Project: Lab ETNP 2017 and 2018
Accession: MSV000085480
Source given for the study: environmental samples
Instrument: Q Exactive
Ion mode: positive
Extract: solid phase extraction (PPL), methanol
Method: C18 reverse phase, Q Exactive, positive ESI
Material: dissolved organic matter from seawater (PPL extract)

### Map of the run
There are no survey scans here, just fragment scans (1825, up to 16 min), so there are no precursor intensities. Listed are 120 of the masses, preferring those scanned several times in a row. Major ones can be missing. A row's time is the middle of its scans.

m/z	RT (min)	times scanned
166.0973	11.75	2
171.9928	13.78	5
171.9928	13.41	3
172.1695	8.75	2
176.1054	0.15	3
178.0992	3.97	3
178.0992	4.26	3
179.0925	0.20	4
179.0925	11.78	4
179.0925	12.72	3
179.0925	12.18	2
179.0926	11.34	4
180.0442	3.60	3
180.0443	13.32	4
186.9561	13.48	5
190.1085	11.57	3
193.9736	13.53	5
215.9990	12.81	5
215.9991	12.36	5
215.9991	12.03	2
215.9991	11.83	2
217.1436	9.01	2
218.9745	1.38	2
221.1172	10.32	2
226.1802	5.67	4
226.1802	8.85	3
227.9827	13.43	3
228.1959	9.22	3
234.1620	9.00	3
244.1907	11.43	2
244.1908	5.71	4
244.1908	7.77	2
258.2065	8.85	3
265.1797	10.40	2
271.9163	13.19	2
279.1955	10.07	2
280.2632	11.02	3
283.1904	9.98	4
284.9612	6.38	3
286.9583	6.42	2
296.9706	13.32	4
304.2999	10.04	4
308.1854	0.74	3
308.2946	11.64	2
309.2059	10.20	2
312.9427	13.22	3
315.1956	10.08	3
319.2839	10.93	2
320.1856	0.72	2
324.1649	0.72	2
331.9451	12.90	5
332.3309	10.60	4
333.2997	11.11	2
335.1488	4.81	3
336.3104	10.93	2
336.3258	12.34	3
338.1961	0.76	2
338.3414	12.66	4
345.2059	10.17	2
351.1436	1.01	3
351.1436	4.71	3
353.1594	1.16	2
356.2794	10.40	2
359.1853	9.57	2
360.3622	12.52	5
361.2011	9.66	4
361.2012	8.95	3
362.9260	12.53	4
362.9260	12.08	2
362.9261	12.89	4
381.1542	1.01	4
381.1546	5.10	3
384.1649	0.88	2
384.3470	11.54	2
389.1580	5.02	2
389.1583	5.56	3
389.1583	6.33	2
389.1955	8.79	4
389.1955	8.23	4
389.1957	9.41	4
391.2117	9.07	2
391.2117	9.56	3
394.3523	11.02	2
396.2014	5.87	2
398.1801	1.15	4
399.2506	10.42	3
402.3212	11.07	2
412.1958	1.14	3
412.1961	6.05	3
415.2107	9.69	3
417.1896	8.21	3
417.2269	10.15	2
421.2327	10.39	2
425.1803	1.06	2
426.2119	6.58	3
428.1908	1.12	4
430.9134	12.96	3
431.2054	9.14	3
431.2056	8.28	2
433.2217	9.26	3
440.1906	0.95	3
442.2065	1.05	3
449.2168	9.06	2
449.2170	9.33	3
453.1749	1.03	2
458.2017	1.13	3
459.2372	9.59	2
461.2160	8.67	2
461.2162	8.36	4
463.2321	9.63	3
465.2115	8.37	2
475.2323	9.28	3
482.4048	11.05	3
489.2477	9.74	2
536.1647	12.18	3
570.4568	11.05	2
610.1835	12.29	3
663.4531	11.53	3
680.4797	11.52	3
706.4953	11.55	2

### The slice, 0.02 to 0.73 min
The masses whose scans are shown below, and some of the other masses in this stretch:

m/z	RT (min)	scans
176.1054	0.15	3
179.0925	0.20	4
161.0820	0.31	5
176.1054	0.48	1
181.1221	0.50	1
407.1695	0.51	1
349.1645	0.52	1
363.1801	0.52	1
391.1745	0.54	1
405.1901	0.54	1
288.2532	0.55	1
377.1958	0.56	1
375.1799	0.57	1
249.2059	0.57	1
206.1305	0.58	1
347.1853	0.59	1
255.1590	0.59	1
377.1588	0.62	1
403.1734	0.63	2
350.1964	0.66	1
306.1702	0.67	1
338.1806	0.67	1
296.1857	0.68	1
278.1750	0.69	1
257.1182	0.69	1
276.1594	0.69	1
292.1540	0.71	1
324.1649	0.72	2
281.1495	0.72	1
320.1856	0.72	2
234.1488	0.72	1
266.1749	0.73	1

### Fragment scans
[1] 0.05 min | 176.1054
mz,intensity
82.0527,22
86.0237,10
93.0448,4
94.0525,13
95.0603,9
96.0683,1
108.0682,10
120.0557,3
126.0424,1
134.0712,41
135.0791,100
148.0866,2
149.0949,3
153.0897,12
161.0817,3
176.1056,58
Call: Small ions: 134.0712 C7H8N3+.

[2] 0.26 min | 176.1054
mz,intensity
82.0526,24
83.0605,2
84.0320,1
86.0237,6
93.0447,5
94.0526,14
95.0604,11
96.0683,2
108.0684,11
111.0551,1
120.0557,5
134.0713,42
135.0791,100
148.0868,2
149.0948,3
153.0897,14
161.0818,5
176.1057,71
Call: Small ions: 134.0713 C7H8N3+, 120.0557 C6H6N3+.

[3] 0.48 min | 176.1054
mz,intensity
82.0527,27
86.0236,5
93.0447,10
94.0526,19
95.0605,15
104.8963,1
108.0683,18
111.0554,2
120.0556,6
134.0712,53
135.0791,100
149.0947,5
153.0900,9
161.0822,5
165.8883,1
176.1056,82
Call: Small ions: 161.0822 C8H9N4+, 134.0712 C7H8N3+, 120.0556 C6H6N3+.

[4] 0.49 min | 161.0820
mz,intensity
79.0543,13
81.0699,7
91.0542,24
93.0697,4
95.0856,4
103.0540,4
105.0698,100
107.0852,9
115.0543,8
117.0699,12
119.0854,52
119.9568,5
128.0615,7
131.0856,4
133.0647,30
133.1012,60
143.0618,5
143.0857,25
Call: The ion is C8H9N4+. A better scan would help confirm this.

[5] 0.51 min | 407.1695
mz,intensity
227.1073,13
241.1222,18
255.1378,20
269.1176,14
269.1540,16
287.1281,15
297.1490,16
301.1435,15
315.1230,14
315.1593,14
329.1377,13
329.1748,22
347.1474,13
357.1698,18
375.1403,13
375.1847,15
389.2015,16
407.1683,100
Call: Best ion formula, uncertain: C21H27O8+. Confidence 0.67.
Possible structures for C21H26O8 [M+H]+ (probability):
  0.13 Ailantinol A, COC(=O)C(C)C1CC(=O)OC2CC3C(C)=CC(=O)C(O)C3(C)C3C(=O)OCC213
  0.87 other
Peaks:
  m/z 407.1683 precursor
  m/z 347.1474 C19H23O6+ (loss of C2H4O2)
  m/z 329.1748 C20H25O4+ (loss of CH2O4)
  m/z 329.1377 C19H21O5+ (loss of C2H6O3)
  m/z 315.1593 C19H23O4+ (loss of C2H4O4)
  m/z 315.1230 C18H19O5+ (loss of C3H8O3)
  m/z 301.1435 C18H21O4+
  m/z 297.1490 C19H21O3+
  m/z 287.1281 C17H19O4+
  m/z 269.1540 C18H21O2+
  m/z 269.1176 C17H17O3+
  m/z 255.1378 C17H19O2+
  m/z 241.1222 C16H17O2+
  m/z 227.1073 C15H15O2+

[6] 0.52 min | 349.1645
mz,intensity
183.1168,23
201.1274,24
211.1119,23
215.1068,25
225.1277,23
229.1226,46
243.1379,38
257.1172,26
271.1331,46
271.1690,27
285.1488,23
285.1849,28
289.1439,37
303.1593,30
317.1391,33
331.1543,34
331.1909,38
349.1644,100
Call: The ion is C19H25O6+. Confidence 1.00.
Peaks:
  m/z 349.1644 precursor
  m/z 331.1543 C19H23O5+ (loss of H2O)
  m/z 317.1391 C18H21O5+ (loss of CH4O)
  m/z 303.1593 C18H23O4+ (loss of CH2O2)
  m/z 289.1439 C17H21O4+ (loss of C2H4O2)
  m/z 285.1488 C18H21O3+ (loss of CH2O2 + H2O)
  m/z 271.1690 C18H23O2+ (loss of CH2O4)
  m/z 271.1331 C17H19O3+ (loss of C2H6O3)
  m/z 257.1172 C16H17O3+ (loss of C3H8O3)
  m/z 243.1379 C16H19O2+
  m/z 229.1226 C15H17O2+
  m/z 225.1277 C16H17O+
  m/z 215.1068 C14H15O2+
  m/z 211.1119 C15H15O+
  m/z 201.1274 C14H17O+
  m/z 183.1168 C14H15+

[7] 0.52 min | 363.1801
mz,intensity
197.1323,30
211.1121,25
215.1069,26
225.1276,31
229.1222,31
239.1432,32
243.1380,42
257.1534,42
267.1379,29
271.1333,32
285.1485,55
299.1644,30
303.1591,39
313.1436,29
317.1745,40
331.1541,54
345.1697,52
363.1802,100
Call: C20H27O6+; most likely C20H26O6 as [M+H]+. No structure assigned. Confidence 0.91.
Peaks:
  m/z 363.1802 precursor
  m/z 345.1697 C20H25O5+ (loss of H2O)
  m/z 331.1541 C19H23O5+ (loss of CH4O)
  m/z 317.1745 C19H25O4+ (loss of CH2O2)
  m/z 313.1436 C19H21O4+
  m/z 303.1591 C18H23O4+ (loss of C2H4O2)
  m/z 299.1644 C19H23O3+ (loss of CH2O2 + H2O)
  m/z 285.1485 C18H21O3+ (loss of C2H6O3)
  m/z 271.1333 C17H19O3+ (loss of C3H8O3)
  m/z 267.1379 C18H19O2+
  m/z 257.1534 C17H21O2+
  m/z 243.1380 C16H19O2+
  m/z 239.1432 C17H19O+
  m/z 229.1222 C15H17O2+
  m/z 225.1276 C16H17O+
  m/z 215.1069 C14H15O2+
  m/z 211.1121 C15H15O+
  m/z 197.1323 C15H17+

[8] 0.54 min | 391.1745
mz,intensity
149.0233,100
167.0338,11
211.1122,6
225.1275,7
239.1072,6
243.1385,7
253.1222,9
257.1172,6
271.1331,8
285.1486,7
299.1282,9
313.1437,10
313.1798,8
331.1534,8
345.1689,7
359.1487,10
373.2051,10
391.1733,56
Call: C21H27O7+; most likely C21H26O7 as [M+H]+. No structure assigned. Confidence 0.78.
Peaks:
  m/z 391.1733 precursor
  m/z 359.1487 C20H23O6+ (loss of CH4O)
  m/z 345.1689 C20H25O5+ (loss of CH2O2)
  m/z 331.1534 C19H23O5+ (loss of C2H4O2)
  m/z 313.1798 C20H25O3+ (loss of CH2O4)
  m/z 313.1437 C19H21O4+ (loss of C2H6O3)
  m/z 299.1282 C18H19O4+ (loss of C3H8O3)
  m/z 285.1486 C18H21O3+
  m/z 271.1331 C17H19O3+
  m/z 257.1172 C16H17O3+
  m/z 253.1222 C17H17O2+
  m/z 243.1385 C16H19O2+
  m/z 239.1072 C16H15O2+
  m/z 225.1275 C16H17O+
  m/z 211.1122 C15H15O+
  m/z 167.0338 C8H7O4+
  m/z 149.0233 C8H5O3+

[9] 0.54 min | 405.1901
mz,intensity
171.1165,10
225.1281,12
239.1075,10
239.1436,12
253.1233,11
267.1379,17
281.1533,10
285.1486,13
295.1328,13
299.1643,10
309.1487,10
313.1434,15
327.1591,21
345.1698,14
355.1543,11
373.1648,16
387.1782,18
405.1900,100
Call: C22H29O7+; most likely C22H28O7 as [M+H]+. No structure assigned. Confidence 0.85.
Peaks:
  m/z 405.1900 precursor
  m/z 373.1648 C21H25O6+ (loss of CH4O)
  m/z 355.1543 C21H23O5+
  m/z 345.1698 C20H25O5+ (loss of C2H4O2)
  m/z 327.1591 C20H23O4+ (loss of C2H6O3)
  m/z 313.1434 C19H21O4+ (loss of C3H8O3)
  m/z 309.1487 C20H21O3+
  m/z 299.1643 C19H23O3+
  m/z 295.1328 C19H19O3+
  m/z 285.1486 C18H21O3+
  m/z 281.1533 C19H21O2+
  m/z 267.1379 C18H19O2+
  m/z 253.1233 C17H17O2+
  m/z 239.1436 C17H19O+
  m/z 239.1075 C16H15O2+
  m/z 225.1281 C16H17O+
  m/z 171.1165 C13H15+

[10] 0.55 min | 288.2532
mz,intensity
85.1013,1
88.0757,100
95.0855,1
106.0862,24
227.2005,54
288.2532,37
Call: [M+H]+ of Lauryl diethanolamide (C16H33NO3); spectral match. CCCCCCCCCCCC(=O)N(CCO)CCO Chain isomers are possible.
Peaks:
  m/z 288.2532 precursor
  m/z 227.2005 C14H27O2+ (loss of C2H7NO)
  m/z 106.0862 C4H12NO2+
  m/z 95.0855 C7H11+
  m/z 88.0757 C4H10NO+
  m/z 85.1013 C6H13+

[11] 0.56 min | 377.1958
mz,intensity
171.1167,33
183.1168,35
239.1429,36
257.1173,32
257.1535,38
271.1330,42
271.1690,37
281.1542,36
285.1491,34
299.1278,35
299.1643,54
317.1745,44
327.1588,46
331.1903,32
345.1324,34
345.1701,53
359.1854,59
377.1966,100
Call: The ion is C21H29O6+. Confidence 1.00.
Peaks:
  m/z 377.1966 precursor
  m/z 359.1854 C21H27O5+ (loss of H2O)
  m/z 345.1701 C20H25O5+ (loss of CH4O)
  m/z 331.1903 C20H27O4+ (loss of CH2O2)
  m/z 327.1588 C20H23O4+
  m/z 317.1745 C19H25O4+ (loss of C2H4O2)
  m/z 299.1643 C19H23O3+ (loss of C2H6O3)
  m/z 299.1278 C18H19O4+
  m/z 285.1491 C18H21O3+ (loss of C3H8O3)
  m/z 281.1542 C19H21O2+
  m/z 271.1690 C18H23O2+
  m/z 271.1330 C17H19O3+
  m/z 257.1535 C17H21O2+
  m/z 257.1173 C16H17O3+
  m/z 239.1429 C17H19O+
  m/z 183.1168 C14H15+
  m/z 171.1167 C13H15+

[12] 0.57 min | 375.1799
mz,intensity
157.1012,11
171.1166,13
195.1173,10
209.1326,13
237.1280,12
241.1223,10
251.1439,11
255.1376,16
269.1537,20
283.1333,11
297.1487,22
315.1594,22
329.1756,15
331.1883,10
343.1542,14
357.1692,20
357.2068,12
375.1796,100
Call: The ion is C21H27O6+. Confidence 1.00.
Peaks:
  m/z 375.1796 precursor
  m/z 357.1692 C21H25O5+ (loss of H2O)
  m/z 343.1542 C20H23O5+ (loss of CH4O)
  m/z 329.1756 C20H25O4+ (loss of CH2O2)
  m/z 315.1594 C19H23O4+ (loss of C2H4O2)
  m/z 297.1487 C19H21O3+ (loss of C2H6O3)
  m/z 283.1333 C18H19O3+ (loss of C3H8O3)
  m/z 269.1537 C18H21O2+
  m/z 255.1376 C17H19O2+
  m/z 251.1439 C18H19O+
  m/z 241.1223 C16H17O2+
  m/z 237.1280 C17H17O+
  m/z 209.1326 C16H17+
  m/z 195.1173 C15H15+
  m/z 171.1166 C13H15+
  m/z 157.1012 C12H13+

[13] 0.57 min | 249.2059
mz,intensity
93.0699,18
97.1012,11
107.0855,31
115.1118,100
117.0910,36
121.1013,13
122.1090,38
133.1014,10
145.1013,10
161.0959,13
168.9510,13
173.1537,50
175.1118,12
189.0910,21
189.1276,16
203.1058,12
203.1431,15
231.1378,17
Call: C13H29O4+; most likely C13H28O4 as [M+H]+. No structure assigned. Confidence 0.97.
Peaks:
  m/z 173.1537 C10H21O2+ (loss of C3H8O2)
  m/z 133.1014 C10H13+
  m/z 121.1013 C9H13+
  m/z 117.0910 C6H13O2+
  m/z 115.1118 C7H15O+
  m/z 107.0855 C8H11+
  m/z 97.1012 C7H13+
  m/z 93.0699 C7H9+

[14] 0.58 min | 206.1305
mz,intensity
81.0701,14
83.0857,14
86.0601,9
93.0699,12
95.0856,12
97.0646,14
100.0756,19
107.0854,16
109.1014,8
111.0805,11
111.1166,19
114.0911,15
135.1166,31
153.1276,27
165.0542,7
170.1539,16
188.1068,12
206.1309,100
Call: Best ion formula, uncertain: C10H21ClNO+. Confidence 0.80.
Peaks:
  m/z 206.1309 precursor
  m/z 170.1539 C10H20NO+ (loss of HCl)
  m/z 114.0911 C6H12NO+ (loss of C4H9Cl)
  m/z 111.1166 C8H15+ (loss of C2H6ClNO)
  m/z 111.0805 C7H11O+
  m/z 109.1014 C8H13+
  m/z 107.0854 C8H11+
  m/z 100.0756 C5H10NO+
  m/z 97.0646 C6H9O+
  m/z 95.0856 C7H11+
  m/z 93.0699 C7H9+
  m/z 86.0601 C4H8NO+
  m/z 83.0857 C6H11+
  m/z 81.0701 C6H9+

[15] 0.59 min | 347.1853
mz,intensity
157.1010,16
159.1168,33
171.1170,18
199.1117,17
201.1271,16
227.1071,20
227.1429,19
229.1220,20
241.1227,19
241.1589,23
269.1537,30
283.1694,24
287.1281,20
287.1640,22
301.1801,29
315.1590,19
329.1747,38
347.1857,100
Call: The ion is C20H27O5+. Confidence 1.00.
Peaks:
  m/z 347.1857 precursor
  m/z 329.1747 C20H25O4+ (loss of H2O)
  m/z 315.1590 C19H23O4+ (loss of CH4O)
  m/z 301.1801 C19H25O3+ (loss of CH2O2)
  m/z 287.1640 C18H23O3+ (loss of C2H4O2)
  m/z 287.1281 C17H19O4+ (loss of C3H8O)
  m/z 283.1694 C19H23O2+ (loss of CH2O2 + H2O)
  m/z 269.1537 C18H21O2+ (loss of C2H6O3)
  m/z 241.1589 C17H21O+
  m/z 241.1227 C16H17O2+
  m/z 229.1220 C15H17O2+
  m/z 227.1429 C16H19O+
  m/z 227.1071 C15H15O2+
  m/z 201.1271 C14H17O+
  m/z 199.1117 C14H15O+
  m/z 171.1170 C13H15+
  m/z 159.1168 C12H15+
  m/z 157.1010 C12H13+

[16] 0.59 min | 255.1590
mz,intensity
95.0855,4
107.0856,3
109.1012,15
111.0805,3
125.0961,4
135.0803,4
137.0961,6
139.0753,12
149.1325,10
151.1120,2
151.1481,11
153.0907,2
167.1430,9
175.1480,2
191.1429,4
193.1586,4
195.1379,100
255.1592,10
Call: The ion is C14H23O4+. Confidence 0.99.
Peaks:
  m/z 255.1592 precursor
  m/z 195.1379 C12H19O2+ (loss of C2H4O2)
  m/z 191.1429 C13H19O+ (loss of CH2O2 + H2O)
  m/z 167.1430 C11H19O+ (loss of C3H4O3)
  m/z 151.1481 C11H19+
  m/z 149.1325 C11H17+
  m/z 139.0753 C8H11O2+
  m/z 137.0961 C9H13O+
  m/z 109.1012 C8H13+
  m/z 95.0855 C7H11+

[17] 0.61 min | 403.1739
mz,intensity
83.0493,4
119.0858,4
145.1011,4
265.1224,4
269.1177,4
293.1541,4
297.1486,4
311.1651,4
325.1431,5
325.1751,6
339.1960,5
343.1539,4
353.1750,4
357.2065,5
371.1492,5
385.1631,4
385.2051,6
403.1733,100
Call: Best ion formula, uncertain: C22H27O7+. This spectrum alone may not be enough to confirm it. Confidence 0.67.
Peaks:
  m/z 403.1733 precursor
  m/z 385.1631 C22H25O6+ (loss of H2O)
  m/z 371.1492 C21H23O6+ (loss of CH4O)
  m/z 343.1539 C20H23O5+ (loss of C2H4O2)
  m/z 325.1431 C20H21O4+ (loss of C2H6O3)
  m/z 311.1651 C20H23O3+ (loss of C2H4O4)
  m/z 297.1486 C19H21O3+
  m/z 293.1541 C20H21O2+
  m/z 269.1177 C17H17O3+
  m/z 265.1224 C18H17O2+
  m/z 145.1011 C11H13+
  m/z 119.0858 C9H11+
  m/z 83.0493 C5H7O+

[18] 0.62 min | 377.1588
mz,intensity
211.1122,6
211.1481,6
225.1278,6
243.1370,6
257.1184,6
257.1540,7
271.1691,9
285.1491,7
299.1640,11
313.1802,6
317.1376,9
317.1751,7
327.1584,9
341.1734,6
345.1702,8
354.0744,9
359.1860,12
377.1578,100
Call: Best ion formula, uncertain: C20H25O7+. Confidence 0.52.
Peaks:
  m/z 377.1578 precursor
  m/z 317.1376 C18H21O5+ (loss of C2H4O2)
  m/z 299.1640 C19H23O3+ (loss of CH2O4)
  m/z 285.1491 C18H21O3+ (loss of C2H4O4)
  m/z 271.1691 C18H23O2+
  m/z 257.1540 C17H21O2+
  m/z 243.1370 C16H19O2+
  m/z 225.1278 C16H17O+
  m/z 211.1481 C16H19+
  m/z 211.1122 C15H15O+

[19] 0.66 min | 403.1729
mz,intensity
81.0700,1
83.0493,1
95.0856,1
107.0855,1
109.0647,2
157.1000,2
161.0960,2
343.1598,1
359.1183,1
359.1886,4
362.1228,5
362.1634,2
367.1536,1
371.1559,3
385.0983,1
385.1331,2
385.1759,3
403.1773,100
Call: Small ions: 109.0647 C7H9O+, 107.0855 C8H11+, 95.0856 C7H11+, 83.0493 C5H7O+, 81.0700 C6H9+.

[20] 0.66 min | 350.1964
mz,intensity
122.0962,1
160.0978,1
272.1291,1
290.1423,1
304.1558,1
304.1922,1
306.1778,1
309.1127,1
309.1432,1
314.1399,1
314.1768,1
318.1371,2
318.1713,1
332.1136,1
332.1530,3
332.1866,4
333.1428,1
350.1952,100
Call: Best ion formula, uncertain: C19H28NO5+.

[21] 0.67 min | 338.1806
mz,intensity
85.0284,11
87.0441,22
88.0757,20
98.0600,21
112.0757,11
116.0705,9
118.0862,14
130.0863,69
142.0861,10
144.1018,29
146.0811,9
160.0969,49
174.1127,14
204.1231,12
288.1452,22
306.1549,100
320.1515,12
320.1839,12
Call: C14H28NO8+; most likely C14H27NO8 as [M+H]+. No structure assigned. Confidence 0.95. Likely class: Organooxygen compounds.
Peaks:
  m/z 306.1549 C13H24NO7+ (loss of CH4O)
  m/z 288.1452 C13H22NO6+
  m/z 204.1231 C9H18NO4+
  m/z 174.1127 C8H16NO3+
  m/z 160.0969 C7H14NO3+
  m/z 146.0811 C6H12NO3+
  m/z 144.1018 C7H14NO2+
  m/z 142.0861 C7H12NO2+
  m/z 130.0863 C6H12NO2+
  m/z 118.0862 C5H12NO2+
  m/z 116.0705 C5H10NO2+
  m/z 112.0757 C6H10NO+
  m/z 98.0600 C5H8NO+
  m/z 88.0757 C4H10NO+
  m/z 87.0441 C4H7O2+
  m/z 85.0284 C4H5O2+

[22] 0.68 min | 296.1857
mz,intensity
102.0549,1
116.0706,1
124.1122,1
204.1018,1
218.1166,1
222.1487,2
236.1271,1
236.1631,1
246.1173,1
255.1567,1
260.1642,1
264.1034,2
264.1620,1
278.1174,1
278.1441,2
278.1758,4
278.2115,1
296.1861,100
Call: The ion is C16H26NO4+. Confidence 0.99.
Peaks:
  m/z 296.1861 precursor
  m/z 278.1758 C16H24NO3+ (loss of H2O)
  m/z 260.1642 C16H22NO2+ (loss of 2 H2O)
  m/z 222.1487 C13H20NO2+ (loss of C3H6O2)
  m/z 218.1166 C13H16NO2+
  m/z 124.1122 C8H14N+
  m/z 116.0706 C5H10NO2+
  m/z 102.0549 C4H8NO2+

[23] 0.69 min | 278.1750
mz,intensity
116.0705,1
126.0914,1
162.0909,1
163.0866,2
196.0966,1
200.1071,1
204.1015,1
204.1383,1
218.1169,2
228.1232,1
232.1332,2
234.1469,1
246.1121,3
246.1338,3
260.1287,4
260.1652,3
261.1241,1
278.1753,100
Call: Best ion formula, uncertain: C16H24NO3+. Confidence 0.89.
Peaks:
  m/z 278.1753 precursor
  m/z 260.1652 C16H22NO2+ (loss of H2O)
  m/z 232.1332 C14H18NO2+ (loss of C2H6O)
  m/z 218.1169 C13H16NO2+ (loss of C3H8O)
  m/z 204.1383 C13H18NO+ (loss of C3H6O2)
  m/z 204.1015 C12H14NO2+ (loss of C4H10O)
  m/z 200.1071 C13H14NO+
  m/z 196.0966 C10H14NO3+ (loss of C6H10)
  m/z 162.0909 C10H12NO+
  m/z 126.0914 C7H12NO+
  m/z 116.0705 C5H10NO2+

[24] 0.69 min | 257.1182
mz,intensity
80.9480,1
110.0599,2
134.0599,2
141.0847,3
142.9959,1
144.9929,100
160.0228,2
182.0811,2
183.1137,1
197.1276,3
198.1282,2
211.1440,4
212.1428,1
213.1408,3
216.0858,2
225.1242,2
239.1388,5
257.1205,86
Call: Likely calcium adduct ion: CaC13H22ONa+. Confidence 0.74.

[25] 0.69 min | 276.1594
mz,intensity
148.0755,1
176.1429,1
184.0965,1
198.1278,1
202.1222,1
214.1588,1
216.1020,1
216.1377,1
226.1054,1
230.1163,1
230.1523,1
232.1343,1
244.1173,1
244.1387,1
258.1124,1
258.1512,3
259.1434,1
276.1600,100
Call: Best ion formula, uncertain: C16H22NO3+. This spectrum alone may not be enough to confirm it.

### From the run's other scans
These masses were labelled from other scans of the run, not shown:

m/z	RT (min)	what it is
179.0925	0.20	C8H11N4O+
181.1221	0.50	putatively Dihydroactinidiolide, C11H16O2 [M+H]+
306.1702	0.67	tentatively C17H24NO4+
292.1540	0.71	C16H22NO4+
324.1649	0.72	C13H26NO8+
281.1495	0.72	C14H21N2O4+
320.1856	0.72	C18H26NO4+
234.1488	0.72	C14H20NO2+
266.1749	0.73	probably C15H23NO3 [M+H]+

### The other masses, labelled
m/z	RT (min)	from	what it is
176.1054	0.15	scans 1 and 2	unassigned
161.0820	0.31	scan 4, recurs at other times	probably C8H9N4+ (perhaps background, or a peak's tail)
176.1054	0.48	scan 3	unassigned
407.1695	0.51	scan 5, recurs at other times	tentatively C21H27O8+ (perhaps background, or a peak's tail)
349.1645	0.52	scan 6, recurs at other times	C19H25O6+ (perhaps background, or a peak's tail)
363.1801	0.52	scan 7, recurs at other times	probably C20H26O6 [M+H]+ (perhaps background, or a peak's tail)
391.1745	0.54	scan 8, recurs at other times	probably C21H26O7 [M+H]+ (perhaps background, or a peak's tail)
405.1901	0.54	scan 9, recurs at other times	probably C22H28O7 [M+H]+ (perhaps background, or a peak's tail)
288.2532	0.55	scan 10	putatively Lauryl diethanolamide or an isomer, C16H33NO3 [M+H]+, usually a lab contaminant
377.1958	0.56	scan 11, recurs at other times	C21H29O6+ (perhaps background, or a peak's tail)
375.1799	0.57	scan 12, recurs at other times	C21H27O6+ (perhaps background, or a peak's tail)
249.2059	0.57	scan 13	probably C13H28O4 [M+H]+
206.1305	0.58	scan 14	tentatively C10H21ClNO+
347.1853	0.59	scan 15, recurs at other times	C20H27O5+ (perhaps background, or a peak's tail)
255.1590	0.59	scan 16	C14H23O4+
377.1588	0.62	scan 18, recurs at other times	tentatively C20H25O7+ (perhaps background, or a peak's tail)
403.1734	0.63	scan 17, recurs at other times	tentatively C22H27O7+ (perhaps background, or a peak's tail)
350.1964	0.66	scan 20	tentatively C19H28NO5+
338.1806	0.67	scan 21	probably C14H27NO8 [M+H]+
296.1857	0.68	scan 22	C16H26NO4+
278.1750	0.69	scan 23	tentatively C16H24NO3+
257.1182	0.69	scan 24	probably a calcium adduct ion
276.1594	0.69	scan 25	tentatively C16H22NO3+